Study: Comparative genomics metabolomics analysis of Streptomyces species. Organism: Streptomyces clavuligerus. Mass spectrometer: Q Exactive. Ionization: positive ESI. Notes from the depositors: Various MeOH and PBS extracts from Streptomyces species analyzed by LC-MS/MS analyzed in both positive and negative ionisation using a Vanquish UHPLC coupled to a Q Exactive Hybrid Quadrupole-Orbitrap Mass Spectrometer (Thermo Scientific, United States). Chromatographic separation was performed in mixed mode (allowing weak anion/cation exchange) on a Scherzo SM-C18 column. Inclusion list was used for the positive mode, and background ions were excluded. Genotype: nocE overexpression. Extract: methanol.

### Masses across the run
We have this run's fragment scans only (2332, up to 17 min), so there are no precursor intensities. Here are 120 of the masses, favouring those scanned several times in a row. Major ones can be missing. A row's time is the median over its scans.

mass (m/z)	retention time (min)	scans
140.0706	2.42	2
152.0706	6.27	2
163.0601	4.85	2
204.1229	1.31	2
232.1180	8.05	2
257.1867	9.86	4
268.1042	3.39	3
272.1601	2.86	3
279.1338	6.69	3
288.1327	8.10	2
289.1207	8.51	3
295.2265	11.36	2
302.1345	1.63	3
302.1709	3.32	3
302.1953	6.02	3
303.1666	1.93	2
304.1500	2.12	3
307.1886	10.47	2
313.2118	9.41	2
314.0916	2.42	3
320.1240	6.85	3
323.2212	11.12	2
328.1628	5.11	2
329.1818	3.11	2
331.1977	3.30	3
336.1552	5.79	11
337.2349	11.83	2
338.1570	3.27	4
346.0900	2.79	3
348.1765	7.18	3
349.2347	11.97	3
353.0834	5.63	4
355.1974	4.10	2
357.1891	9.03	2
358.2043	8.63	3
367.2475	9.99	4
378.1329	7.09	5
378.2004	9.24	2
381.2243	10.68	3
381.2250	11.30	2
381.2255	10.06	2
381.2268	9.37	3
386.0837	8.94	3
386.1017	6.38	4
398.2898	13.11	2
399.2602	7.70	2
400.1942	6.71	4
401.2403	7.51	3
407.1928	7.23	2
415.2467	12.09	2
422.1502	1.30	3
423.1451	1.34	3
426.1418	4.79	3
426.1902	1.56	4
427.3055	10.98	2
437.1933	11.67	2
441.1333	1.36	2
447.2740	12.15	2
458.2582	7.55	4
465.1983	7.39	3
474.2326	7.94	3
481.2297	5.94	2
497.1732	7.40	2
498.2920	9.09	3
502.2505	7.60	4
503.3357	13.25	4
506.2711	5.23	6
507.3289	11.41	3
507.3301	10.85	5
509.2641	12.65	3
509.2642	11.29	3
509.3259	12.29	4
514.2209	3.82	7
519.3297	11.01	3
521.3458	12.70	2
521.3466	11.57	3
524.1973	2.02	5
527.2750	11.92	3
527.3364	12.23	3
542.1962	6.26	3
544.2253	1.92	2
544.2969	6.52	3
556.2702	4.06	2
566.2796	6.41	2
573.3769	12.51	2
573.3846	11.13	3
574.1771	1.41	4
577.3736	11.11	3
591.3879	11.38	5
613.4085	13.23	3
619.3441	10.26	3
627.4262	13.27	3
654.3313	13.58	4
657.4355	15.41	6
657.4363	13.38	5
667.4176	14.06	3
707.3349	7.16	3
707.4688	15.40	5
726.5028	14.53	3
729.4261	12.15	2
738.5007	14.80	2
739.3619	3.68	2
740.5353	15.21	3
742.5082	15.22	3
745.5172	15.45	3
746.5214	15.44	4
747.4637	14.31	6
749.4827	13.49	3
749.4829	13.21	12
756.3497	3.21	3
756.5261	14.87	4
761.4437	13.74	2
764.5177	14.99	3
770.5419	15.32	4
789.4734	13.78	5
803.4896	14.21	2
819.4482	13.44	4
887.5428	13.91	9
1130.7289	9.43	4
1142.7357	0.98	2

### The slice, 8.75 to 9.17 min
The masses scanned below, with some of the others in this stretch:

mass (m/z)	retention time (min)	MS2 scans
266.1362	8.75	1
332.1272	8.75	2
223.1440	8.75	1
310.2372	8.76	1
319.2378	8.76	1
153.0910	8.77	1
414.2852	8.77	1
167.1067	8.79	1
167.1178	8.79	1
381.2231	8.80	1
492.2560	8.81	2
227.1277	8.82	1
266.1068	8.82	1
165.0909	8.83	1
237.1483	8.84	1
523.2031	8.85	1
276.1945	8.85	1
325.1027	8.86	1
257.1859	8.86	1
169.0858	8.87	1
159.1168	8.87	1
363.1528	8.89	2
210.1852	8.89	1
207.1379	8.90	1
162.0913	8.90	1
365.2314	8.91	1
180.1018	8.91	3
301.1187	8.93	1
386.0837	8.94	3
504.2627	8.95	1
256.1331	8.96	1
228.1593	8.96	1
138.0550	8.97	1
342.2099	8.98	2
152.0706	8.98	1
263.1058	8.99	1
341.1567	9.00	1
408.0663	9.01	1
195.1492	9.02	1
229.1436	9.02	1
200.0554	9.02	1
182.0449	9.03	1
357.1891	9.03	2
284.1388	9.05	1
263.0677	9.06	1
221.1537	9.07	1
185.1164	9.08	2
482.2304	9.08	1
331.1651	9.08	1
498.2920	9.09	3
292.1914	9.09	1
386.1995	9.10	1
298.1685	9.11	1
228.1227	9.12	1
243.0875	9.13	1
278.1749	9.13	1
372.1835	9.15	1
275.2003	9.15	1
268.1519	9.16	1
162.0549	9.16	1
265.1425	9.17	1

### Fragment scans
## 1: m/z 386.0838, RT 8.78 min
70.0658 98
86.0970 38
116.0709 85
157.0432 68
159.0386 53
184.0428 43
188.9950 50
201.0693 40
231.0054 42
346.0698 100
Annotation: By mass alone: 116.0709 C5H10NO2+, 86.0970 C5H12N+. Commonly read as 86.0970 (leucine or isoleucine immonium), though other structures fit. No formula scored well. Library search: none.

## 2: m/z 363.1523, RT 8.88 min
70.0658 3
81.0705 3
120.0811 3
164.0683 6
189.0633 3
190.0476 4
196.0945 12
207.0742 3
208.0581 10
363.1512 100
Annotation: By mass alone: 120.0811 C8H10N+, 81.0705 C6H9+. Commonly read as 120.0811 (phenylalanine immonium), though other structures fit. Ranked ion formulas (unconfirmed): C16H24N2NaO6+ 0.09. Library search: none.

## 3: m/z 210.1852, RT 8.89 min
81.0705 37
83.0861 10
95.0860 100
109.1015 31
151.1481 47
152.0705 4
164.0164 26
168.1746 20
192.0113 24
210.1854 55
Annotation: The ion is C13H24NO+. Estimated probability 1.00.
Structure candidates for C13H23NO [M+H]+, most likely first: N-[(2E,4E)-undeca-2,4-dienyl]acetamide, CCCCCCC=CC=CCNC(C)=O, p=0.12; none of these, p=0.88
Peaks: m/z 81.0705 C6H9+ loss of C7H15NO; m/z 83.0861 C6H11+ loss of C7H13NO; m/z 95.0860 C7H11+ loss of C6H13NO; m/z 109.1015 C8H13+ loss of C5H11NO; m/z 151.1481 C11H19+ loss of C2H5NO; m/z 168.1746 C11H22N+ loss of C2H2O; m/z 210.1854 precursor

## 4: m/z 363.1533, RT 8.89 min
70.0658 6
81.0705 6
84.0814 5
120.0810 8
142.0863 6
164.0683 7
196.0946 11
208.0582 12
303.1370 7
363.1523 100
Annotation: By mass alone: 142.0863 C7H12NO2+, 120.0810 C8H10N+, 84.0814 C5H10N+. Commonly read as 120.0810 (phenylalanine immonium), 84.0814 (lysine or pipecolate immonium), though other structures fit. No formula scored well. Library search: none.

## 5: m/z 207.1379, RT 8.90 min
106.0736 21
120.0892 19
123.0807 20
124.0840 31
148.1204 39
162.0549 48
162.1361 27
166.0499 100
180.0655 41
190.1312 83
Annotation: By mass alone: 123.0807 C8H11O+. No formula scored well. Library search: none.

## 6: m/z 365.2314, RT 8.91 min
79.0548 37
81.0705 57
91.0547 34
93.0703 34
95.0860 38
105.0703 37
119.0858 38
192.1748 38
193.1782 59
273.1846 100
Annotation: By mass alone: 119.0858 C9H11+, 105.0703 C8H9+, 95.0860 C7H11+, 93.0703 C7H9+, 91.0547 C7H7+. Commonly read as 91.0547 (benzyl or tropylium), though other structures fit. No formula scored well. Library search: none.

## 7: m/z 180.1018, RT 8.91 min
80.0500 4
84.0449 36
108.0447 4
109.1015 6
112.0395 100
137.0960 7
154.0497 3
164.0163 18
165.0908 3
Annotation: The ion is C10H14NO2+. Estimated probability 0.99.
Peaks: m/z 84.0449 C4H6NO+ loss of C6H8O; m/z 109.1015 C8H13+ loss of C2HNO2; m/z 112.0395 C5H6NO2+ loss of C5H8; m/z 137.0960 C9H13O+ loss of HNCO

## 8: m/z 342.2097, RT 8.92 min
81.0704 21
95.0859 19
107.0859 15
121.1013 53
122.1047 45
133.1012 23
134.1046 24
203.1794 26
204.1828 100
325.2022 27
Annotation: By mass alone: 133.1012 C10H13+, 121.1013 C9H13+, 107.0859 C8H11+, 95.0859 C7H11+, 81.0704 C6H9+. No formula scored well. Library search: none.

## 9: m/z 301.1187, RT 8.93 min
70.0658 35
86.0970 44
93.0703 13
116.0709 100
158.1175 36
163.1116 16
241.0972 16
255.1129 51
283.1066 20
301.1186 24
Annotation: Likely formula C16H16N2O4 ([M+H]+, ion C16H17N2O4+). This scan alone may not settle the call. Estimated probability 0.72.
Peaks: m/z 70.0658 C4H8N+; m/z 93.0703 C7H9+; m/z 116.0709 C5H10NO2+ loss of C11H7NO2; m/z 241.0972 C14H13N2O2+ loss of C2H4O2; m/z 255.1129 C15H15N2O2+ loss of CH2O2; m/z 301.1186 precursor

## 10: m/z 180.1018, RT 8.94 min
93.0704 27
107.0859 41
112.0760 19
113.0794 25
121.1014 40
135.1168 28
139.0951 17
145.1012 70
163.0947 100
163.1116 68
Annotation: Likely formula C10H13NO2 ([M+H]+, ion C10H14NO2+). Much of the strong signal is not assigned to this ion.

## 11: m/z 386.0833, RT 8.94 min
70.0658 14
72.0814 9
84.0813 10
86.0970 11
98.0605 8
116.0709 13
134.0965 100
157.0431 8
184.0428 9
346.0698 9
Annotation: By mass alone: 134.0965 C9H12N+, 116.0709 C5H10NO2+, 98.0605 C5H8NO+, 86.0970 C5H12N+, 84.0813 C5H10N+. Ranked ion formulas (unconfirmed): C15H20N3O5S2+ 0.14. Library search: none.

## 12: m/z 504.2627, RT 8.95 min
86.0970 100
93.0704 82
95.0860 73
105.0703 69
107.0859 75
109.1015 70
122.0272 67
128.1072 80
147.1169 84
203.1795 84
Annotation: Likely formula C24H41NO8S ([M+H]+, ion C24H42NO8S+). Estimated probability 0.94. Class: Prenol lipids.
Peaks: m/z 86.0970 C5H12N+; m/z 93.0704 C7H9+; m/z 95.0860 C7H11+; m/z 105.0703 C8H9+; m/z 107.0859 C8H11+; m/z 109.1015 C8H13+; m/z 122.0272 C3H8NO2S+; m/z 128.1072 C7H14NO+; m/z 147.1169 C11H15+; m/z 203.1795 C15H23+

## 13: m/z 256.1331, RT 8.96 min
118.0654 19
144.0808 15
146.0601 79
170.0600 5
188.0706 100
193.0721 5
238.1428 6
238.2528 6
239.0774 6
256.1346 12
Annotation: The ion is C16H18NO2+. Estimated probability 0.99.
Peaks: m/z 118.0654 C8H8N+ loss of C8H10O2; m/z 144.0808 C10H10N+ loss of C6H8O2; m/z 146.0601 C9H8NO+ loss of C7H10O; m/z 170.0600 C11H8NO+ loss of C5H10O; m/z 188.0706 C11H10NO2+ loss of C5H8; m/z 256.1346 precursor

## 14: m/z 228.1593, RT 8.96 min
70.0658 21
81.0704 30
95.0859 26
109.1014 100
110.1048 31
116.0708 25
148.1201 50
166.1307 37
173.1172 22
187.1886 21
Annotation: The ion is C12H22NO3+. Much of the strong signal is not assigned to this ion.

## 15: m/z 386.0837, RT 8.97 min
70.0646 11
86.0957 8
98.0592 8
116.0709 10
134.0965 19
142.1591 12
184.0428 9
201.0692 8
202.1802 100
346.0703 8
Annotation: By mass alone: 142.1591 C9H20N+, 134.0965 C9H12N+, 116.0709 C5H10NO2+. No formula scored well. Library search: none.

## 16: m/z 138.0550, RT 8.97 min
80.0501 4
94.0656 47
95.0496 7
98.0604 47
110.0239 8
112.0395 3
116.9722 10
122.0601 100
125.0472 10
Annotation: The ion is C7H8NO2+. May be an in-source fragment.

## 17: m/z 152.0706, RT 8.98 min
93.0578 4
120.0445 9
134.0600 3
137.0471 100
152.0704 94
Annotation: The ion is C8H10NO2+. Estimated probability 1.00. Class: Benzene and substituted derivatives.
Peaks: m/z 120.0445 C7H6NO+ loss of CH4O; m/z 137.0471 C7H7NO2+•; m/z 152.0704 precursor

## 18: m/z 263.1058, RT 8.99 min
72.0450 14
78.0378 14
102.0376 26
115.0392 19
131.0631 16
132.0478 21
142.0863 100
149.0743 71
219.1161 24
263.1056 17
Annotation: Neutral losses: CO2 to 219.1161, C5H8O4 to 131.0631. Ranked ion formulas (unconfirmed): C10H19N2O4S+ 0.83. The first would be C10H18N2O4S as [M+H]+. Under C10H19N2O4S+: assigned ions: 219.1161 C9H19N2O2S+, 149.0743 C5H13N2OS+, 142.0863 C7H12NO2+, 132.0478 C5H10NOS+, 131.0631 C5H11N2S+, 115.0392 C5H7O3+, 102.0376 C4H8NS+, 78.0378 C2H8NS+, 72.0450 C3H6NO+. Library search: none.

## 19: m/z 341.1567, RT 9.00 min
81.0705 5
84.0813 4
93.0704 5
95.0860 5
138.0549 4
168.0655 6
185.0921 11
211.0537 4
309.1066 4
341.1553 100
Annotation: By mass alone: 168.0655 C8H10NO3+, 138.0549 C7H8NO2+, 95.0860 C7H11+, 93.0704 C7H9+, 84.0813 C5H10N+. Commonly read as 84.0813 (lysine or pipecolate immonium), though other structures fit. No formula scored well. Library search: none.

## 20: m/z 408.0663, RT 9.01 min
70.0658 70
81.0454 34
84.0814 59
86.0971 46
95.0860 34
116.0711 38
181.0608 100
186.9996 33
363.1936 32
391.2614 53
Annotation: By mass alone: 116.0711 C5H10NO2+, 95.0860 C7H11+. No formula scored well. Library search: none.

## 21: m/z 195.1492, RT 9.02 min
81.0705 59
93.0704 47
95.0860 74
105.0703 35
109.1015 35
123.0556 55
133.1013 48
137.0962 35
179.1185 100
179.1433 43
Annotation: The ion is C11H19N2O+. This scan alone may not settle the call. Estimated probability 0.95.
Peaks: m/z 81.0705 C6H9+ loss of C5H10N2O; m/z 93.0704 C7H9+ loss of C4H10N2O; m/z 95.0860 C7H11+ loss of C4H8N2O; m/z 105.0703 C8H9+ loss of C3H10N2O; m/z 109.1015 C8H13+ loss of C3H6N2O; m/z 123.0556 C6H7N2O+ loss of C5H12; m/z 133.1013 C10H13+ loss of CH6N2O; m/z 137.0962 C9H13O+ loss of C2H6N2; m/z 179.1185 C10H15N2O+ loss of CH4

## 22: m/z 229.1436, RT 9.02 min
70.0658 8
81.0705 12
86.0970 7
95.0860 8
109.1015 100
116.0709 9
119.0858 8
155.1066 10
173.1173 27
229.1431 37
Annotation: Likely formula C12H20O4 ([M+H]+, ion C12H21O4+). Estimated probability 0.91.
Peaks: m/z 81.0705 C6H9+ loss of C6H12O4; m/z 95.0860 C7H11+ loss of C5H10O4; m/z 109.1015 C8H13+ loss of C4H8O4; m/z 119.0858 C9H11+; m/z 155.1066 C9H15O2+ loss of C3H6O2; m/z 173.1173 C9H17O3+ loss of C3H4O; m/z 229.1431 precursor

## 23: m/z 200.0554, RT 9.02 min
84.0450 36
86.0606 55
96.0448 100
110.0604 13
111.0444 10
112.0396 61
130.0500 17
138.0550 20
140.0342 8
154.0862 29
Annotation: [M+H]+ of C8H9NO5; a weak lead is Clavulanic acid, O=C(O)C1C(=CCO)OC2CC(=O)N21 or something close to it. Estimated probability 0.66.
Structure candidates for C8H9NO5 [M+H]+, most likely first: Clavulanic acid, O=C(O)C1C(=CCO)OC2CC(=O)N21, p=0.45; 2-(prop-2-ynoylamino)pentanedioic acid, C#CC(=O)NC(CCC(=O)O)C(=O)O, p=0.25; none of these, p=0.30
Peaks: m/z 84.0450 C4H6NO+ loss of C4H4O4; m/z 86.0606 C4H8NO+ loss of C4H2O4; m/z 96.0448 C5H6NO+ loss of C3H4O4; m/z 110.0604 C6H8NO+ loss of C2H2O4; m/z 111.0444 C6H7O2+ loss of C2H3NO3; m/z 112.0396 C5H6NO2+ loss of C3H4O3; m/z 130.0500 C5H8NO3+ loss of C3H2O2; m/z 138.0550 C7H8NO2+ loss of CH2O3; m/z 140.0342 C6H6NO3+ loss of C2H4O2

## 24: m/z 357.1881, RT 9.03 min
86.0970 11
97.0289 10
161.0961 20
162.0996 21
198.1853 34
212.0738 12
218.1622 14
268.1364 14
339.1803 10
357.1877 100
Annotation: By mass alone: 97.0289 C5H5O2+, 86.0970 C5H12N+. Commonly read as 86.0970 (leucine or isoleucine immonium), though other structures fit. No formula scored well. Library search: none.

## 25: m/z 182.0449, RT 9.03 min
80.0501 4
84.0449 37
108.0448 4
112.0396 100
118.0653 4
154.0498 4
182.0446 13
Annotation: Elutes with scan 23, and the two masses fit one molecule, C8H9NO5, as [M+H]+ there and [M+H-H2O]+ here. The ion is then C8H8NO4+.
Peaks: m/z 80.0501 C5H6N+ loss of C3H2O4; m/z 84.0449 C4H6NO+ loss of C4H2O3; m/z 112.0396 C5H6NO2+ loss of C3H2O2; m/z 182.0446 precursor

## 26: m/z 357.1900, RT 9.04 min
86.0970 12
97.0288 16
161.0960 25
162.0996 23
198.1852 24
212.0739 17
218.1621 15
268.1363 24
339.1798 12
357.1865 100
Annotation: Neutral losses: H2O to 339.1798. By mass alone: 97.0288 C5H5O2+, 86.0970 C5H12N+. Commonly read as 86.0970 (leucine or isoleucine immonium), though other structures fit. No formula scored well. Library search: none.

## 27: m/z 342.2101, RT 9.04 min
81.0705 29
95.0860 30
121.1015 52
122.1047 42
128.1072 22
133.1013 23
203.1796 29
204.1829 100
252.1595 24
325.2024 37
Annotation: By mass alone: 133.1013 C10H13+, 128.1072 C7H14NO+, 121.1015 C9H13+, 95.0860 C7H11+. No formula scored well. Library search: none.

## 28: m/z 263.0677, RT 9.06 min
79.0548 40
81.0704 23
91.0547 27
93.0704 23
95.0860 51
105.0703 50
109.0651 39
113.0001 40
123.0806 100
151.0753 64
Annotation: By mass alone: 123.0806 C8H11O+, 109.0651 C7H9O+, 105.0703 C8H9+, 95.0860 C7H11+, 93.0704 C7H9+, 91.0547 C7H7+, 81.0704 C6H9+, 79.0548 C6H7+. Commonly read as 91.0547 (benzyl or tropylium), though other structures fit. No formula scored well. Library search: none.

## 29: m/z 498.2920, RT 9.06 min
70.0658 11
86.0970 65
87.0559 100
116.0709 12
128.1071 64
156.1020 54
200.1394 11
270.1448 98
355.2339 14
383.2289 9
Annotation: Likely formula C23H39N5O7 ([M+H]+, ion C23H40N5O7+). Estimated probability 0.99.
Peaks: m/z 70.0658 C4H8N+; m/z 86.0970 C5H12N+; m/z 87.0559 C3H7N2O+; m/z 116.0709 C5H10NO2+; m/z 128.1071 C7H14NO+; m/z 156.1020 C8H14NO2+; m/z 200.1394 C9H18N3O2+; m/z 270.1448 C12H20N3O4+; m/z 355.2339 C17H31N4O4+ loss of C6H9NO3; m/z 383.2289 C18H31N4O5+ loss of C5H9NO2

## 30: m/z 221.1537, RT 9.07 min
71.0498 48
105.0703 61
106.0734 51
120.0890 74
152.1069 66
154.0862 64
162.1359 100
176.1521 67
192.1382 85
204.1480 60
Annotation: By mass alone: 152.1069 C9H14NO+, 105.0703 C8H9+. No formula scored well. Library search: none.

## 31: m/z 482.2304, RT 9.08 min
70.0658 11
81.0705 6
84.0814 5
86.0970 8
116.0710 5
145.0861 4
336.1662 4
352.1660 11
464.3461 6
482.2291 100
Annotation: By mass alone: 145.0861 C7H13O3+, 116.0710 C5H10NO2+, 86.0970 C5H12N+, 84.0814 C5H10N+, 81.0705 C6H9+. Commonly read as 86.0970 (leucine or isoleucine immonium), 84.0814 (lysine or pipecolate immonium), though other structures fit. No formula scored well. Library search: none.

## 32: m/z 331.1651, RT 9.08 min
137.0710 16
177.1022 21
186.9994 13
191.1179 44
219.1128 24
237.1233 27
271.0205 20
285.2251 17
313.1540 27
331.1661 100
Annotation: Likely formula C18H22N2O4 ([M+H]+, ion C18H23N2O4+). Estimated probability 0.75.
Peaks: m/z 137.0710 C7H9N2O+ loss of C11H14O3; m/z 177.1022 C10H13N2O+ loss of C8H10O3; m/z 191.1179 C11H15N2O+ loss of C7H8O3; m/z 219.1128 C12H15N2O2+ loss of C6H8O2; m/z 237.1233 C12H17N2O3+ loss of C6H6O; m/z 331.1661 precursor

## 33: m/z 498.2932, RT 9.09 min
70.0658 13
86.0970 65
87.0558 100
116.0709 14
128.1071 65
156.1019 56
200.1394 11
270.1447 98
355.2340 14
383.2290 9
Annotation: Likely formula C23H39N5O7 ([M+H]+, ion C23H40N5O7+). Estimated probability 0.99.
Peaks: m/z 70.0658 C4H8N+; m/z 86.0970 C5H12N+; m/z 87.0558 C3H7N2O+; m/z 116.0709 C5H10NO2+; m/z 128.1071 C7H14NO+; m/z 156.1019 C8H14NO2+; m/z 200.1394 C9H18N3O2+; m/z 270.1447 C12H20N3O4+; m/z 355.2340 C17H31N4O4+ loss of C6H9NO3; m/z 383.2290 C18H31N4O5+ loss of C5H9NO2

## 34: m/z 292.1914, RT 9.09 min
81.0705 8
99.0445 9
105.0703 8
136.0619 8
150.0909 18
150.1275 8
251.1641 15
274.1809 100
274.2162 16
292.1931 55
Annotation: Neutral losses: H2O to 274.1809. Ranked ion formulas (unconfirmed): C17H26NO3+ 0.88. The first would be C17H25NO3 as [M+H]+. Under C17H26NO3+: peaks explained: 274.1809 C17H24NO2+, 251.1641 C15H23O3+, 150.1275 C10H16N+, 150.0909 C9H12NO+, 105.0703 C8H9+, 99.0445 C5H7O2+, 81.0705 C6H9+. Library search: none.

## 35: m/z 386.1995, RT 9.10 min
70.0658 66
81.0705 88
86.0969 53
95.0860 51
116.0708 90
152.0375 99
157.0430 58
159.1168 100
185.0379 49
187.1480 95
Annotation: By mass alone: 159.1168 C12H15+, 116.0708 C5H10NO2+, 95.0860 C7H11+, 86.0969 C5H12N+, 81.0705 C6H9+. Commonly read as 86.0969 (leucine or isoleucine immonium), though other structures fit. Ranked ion formulas (unconfirmed): C19H32NO5S+ 0.50. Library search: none.

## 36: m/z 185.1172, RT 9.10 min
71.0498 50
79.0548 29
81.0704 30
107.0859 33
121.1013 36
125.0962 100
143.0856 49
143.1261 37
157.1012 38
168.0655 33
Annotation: Neutral losses: C2H4O2 to 125.0962, CH2O2 + H2O to 121.1013. By mass alone: 125.0962 C8H13O+, 121.1013 C9H13+, 107.0859 C8H11+, 81.0704 C6H9+, 79.0548 C6H7+. No formula scored well. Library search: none.

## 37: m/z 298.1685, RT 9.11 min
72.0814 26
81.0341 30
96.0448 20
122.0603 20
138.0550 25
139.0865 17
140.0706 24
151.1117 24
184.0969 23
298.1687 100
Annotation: By mass alone: 151.1117 C10H15O+, 139.0865 C7H11N2O+, 122.0603 C7H8NO+, 96.0448 C5H6NO+, 81.0341 C5H5O+. No formula scored well. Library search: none.

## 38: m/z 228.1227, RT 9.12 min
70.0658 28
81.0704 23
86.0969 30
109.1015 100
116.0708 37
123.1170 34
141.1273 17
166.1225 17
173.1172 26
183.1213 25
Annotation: Likely formula C11H17NO4 ([M+H]+, ion C11H18NO4+). Estimated probability 0.84.
Peaks: m/z 70.0658 C4H8N+ loss of C7H10O4; m/z 81.0704 C6H9+ loss of C5H9NO4; m/z 86.0969 C5H12N+ loss of C6H6O4; m/z 109.1015 C8H13+ loss of C3H5NO4; m/z 116.0708 C5H10NO2+ loss of C6H8O2; m/z 123.1170 C9H15+ loss of C2H3NO4; m/z 141.1273 C9H17O+ loss of C2HNO3; m/z 166.1225 C10H16NO+ loss of CH2O3; m/z 173.1172 C9H17O3+ loss of C2HNO

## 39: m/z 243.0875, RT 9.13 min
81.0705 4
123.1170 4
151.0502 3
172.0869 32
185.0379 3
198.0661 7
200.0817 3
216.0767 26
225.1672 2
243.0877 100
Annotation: [M+H]+ of C12H10N4O2. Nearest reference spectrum lumichrome, Cc1cc2nc3[nH]c(=O)[nH]c(=O)c3nc2cc1C; the fit is partial, so an isomer is as likely.
Peaks: m/z 172.0869 C10H10N3+ loss of C2HNO2; m/z 198.0661 C11H8N3O+ loss of CH3NO; m/z 200.0817 C11H10N3O+ loss of HNCO; m/z 216.0767 C11H10N3O2+ loss of HCN; m/z 243.0877 precursor

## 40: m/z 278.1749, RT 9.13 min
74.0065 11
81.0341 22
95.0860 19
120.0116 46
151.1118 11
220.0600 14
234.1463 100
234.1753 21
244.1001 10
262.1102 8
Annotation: The ion is C16H24NO3+. Much of the strong signal is not assigned to this ion.

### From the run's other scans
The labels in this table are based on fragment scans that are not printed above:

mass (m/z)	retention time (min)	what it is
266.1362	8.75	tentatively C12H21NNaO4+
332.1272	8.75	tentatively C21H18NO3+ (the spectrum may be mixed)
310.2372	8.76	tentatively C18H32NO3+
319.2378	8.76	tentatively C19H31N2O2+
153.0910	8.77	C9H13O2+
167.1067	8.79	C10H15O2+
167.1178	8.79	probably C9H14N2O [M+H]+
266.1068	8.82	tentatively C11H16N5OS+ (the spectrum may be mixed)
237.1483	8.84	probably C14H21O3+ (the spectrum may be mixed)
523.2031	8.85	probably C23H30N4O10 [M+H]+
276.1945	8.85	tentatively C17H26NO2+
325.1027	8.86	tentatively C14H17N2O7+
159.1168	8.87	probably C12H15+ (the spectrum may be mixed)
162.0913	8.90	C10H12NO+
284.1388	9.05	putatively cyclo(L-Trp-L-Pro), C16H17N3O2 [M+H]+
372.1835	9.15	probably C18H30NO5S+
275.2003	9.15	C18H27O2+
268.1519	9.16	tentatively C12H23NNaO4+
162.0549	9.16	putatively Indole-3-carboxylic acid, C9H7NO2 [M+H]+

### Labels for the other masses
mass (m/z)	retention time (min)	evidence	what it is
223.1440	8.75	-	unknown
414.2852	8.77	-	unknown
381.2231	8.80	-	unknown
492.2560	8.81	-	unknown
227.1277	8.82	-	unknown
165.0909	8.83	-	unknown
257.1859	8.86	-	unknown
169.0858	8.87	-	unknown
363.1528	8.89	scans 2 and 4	unknown
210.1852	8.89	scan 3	C13H24NO+
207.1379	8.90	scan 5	unknown
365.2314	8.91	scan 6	unknown
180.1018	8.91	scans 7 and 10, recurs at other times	probably C10H13NO2 [M+H]+ (the spectrum may be mixed) (perhaps background, or a peak's tail)
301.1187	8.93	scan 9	probably C16H16N2O4 [M+H]+
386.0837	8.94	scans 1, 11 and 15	unknown
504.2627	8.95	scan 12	probably C24H41NO8S [M+H]+
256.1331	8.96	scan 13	C16H18NO2+
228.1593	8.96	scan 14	probably C12H22NO3+ (the spectrum may be mixed)
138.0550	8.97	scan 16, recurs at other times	probably C7H8NO2+ (perhaps background, or a peak's tail)
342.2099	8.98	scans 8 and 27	unknown
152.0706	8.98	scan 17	C8H10NO2+
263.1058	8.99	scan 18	unknown
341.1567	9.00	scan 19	unknown
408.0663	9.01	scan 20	unknown
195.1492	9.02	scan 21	probably C11H19N2O+
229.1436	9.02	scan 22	probably C12H20O4 [M+H]+
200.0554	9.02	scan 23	tentatively Clavulanic acid or an isomer, C8H9NO5 [M+H]+
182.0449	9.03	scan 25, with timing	probably [M+H-H2O]+ of the molecule that gives 200.0554 (tentatively Clavulanic acid or an isomer)
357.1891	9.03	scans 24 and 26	unknown
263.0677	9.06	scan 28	unknown
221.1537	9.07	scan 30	unknown
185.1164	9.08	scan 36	unknown
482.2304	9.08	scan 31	unknown
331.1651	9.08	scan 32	probably C18H22N2O4 [M+H]+
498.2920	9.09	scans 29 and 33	probably C23H39N5O7 [M+H]+
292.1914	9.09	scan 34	unknown
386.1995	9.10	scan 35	unknown
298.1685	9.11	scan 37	unknown
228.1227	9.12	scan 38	probably C11H17NO4 [M+H]+
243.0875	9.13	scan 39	tentatively lumichrome or an isomer, C12H10N4O2 [M+H]+
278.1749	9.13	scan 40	probably C16H24NO3+ (the spectrum may be mixed)
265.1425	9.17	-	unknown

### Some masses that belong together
- At 9.02 min, 2 masses probably come from one molecule, tentatively Clavulanic acid or an isomer (C8H9NO5): 200.0554 [M+H]+ and 182.0449 [M+H-H2O]+.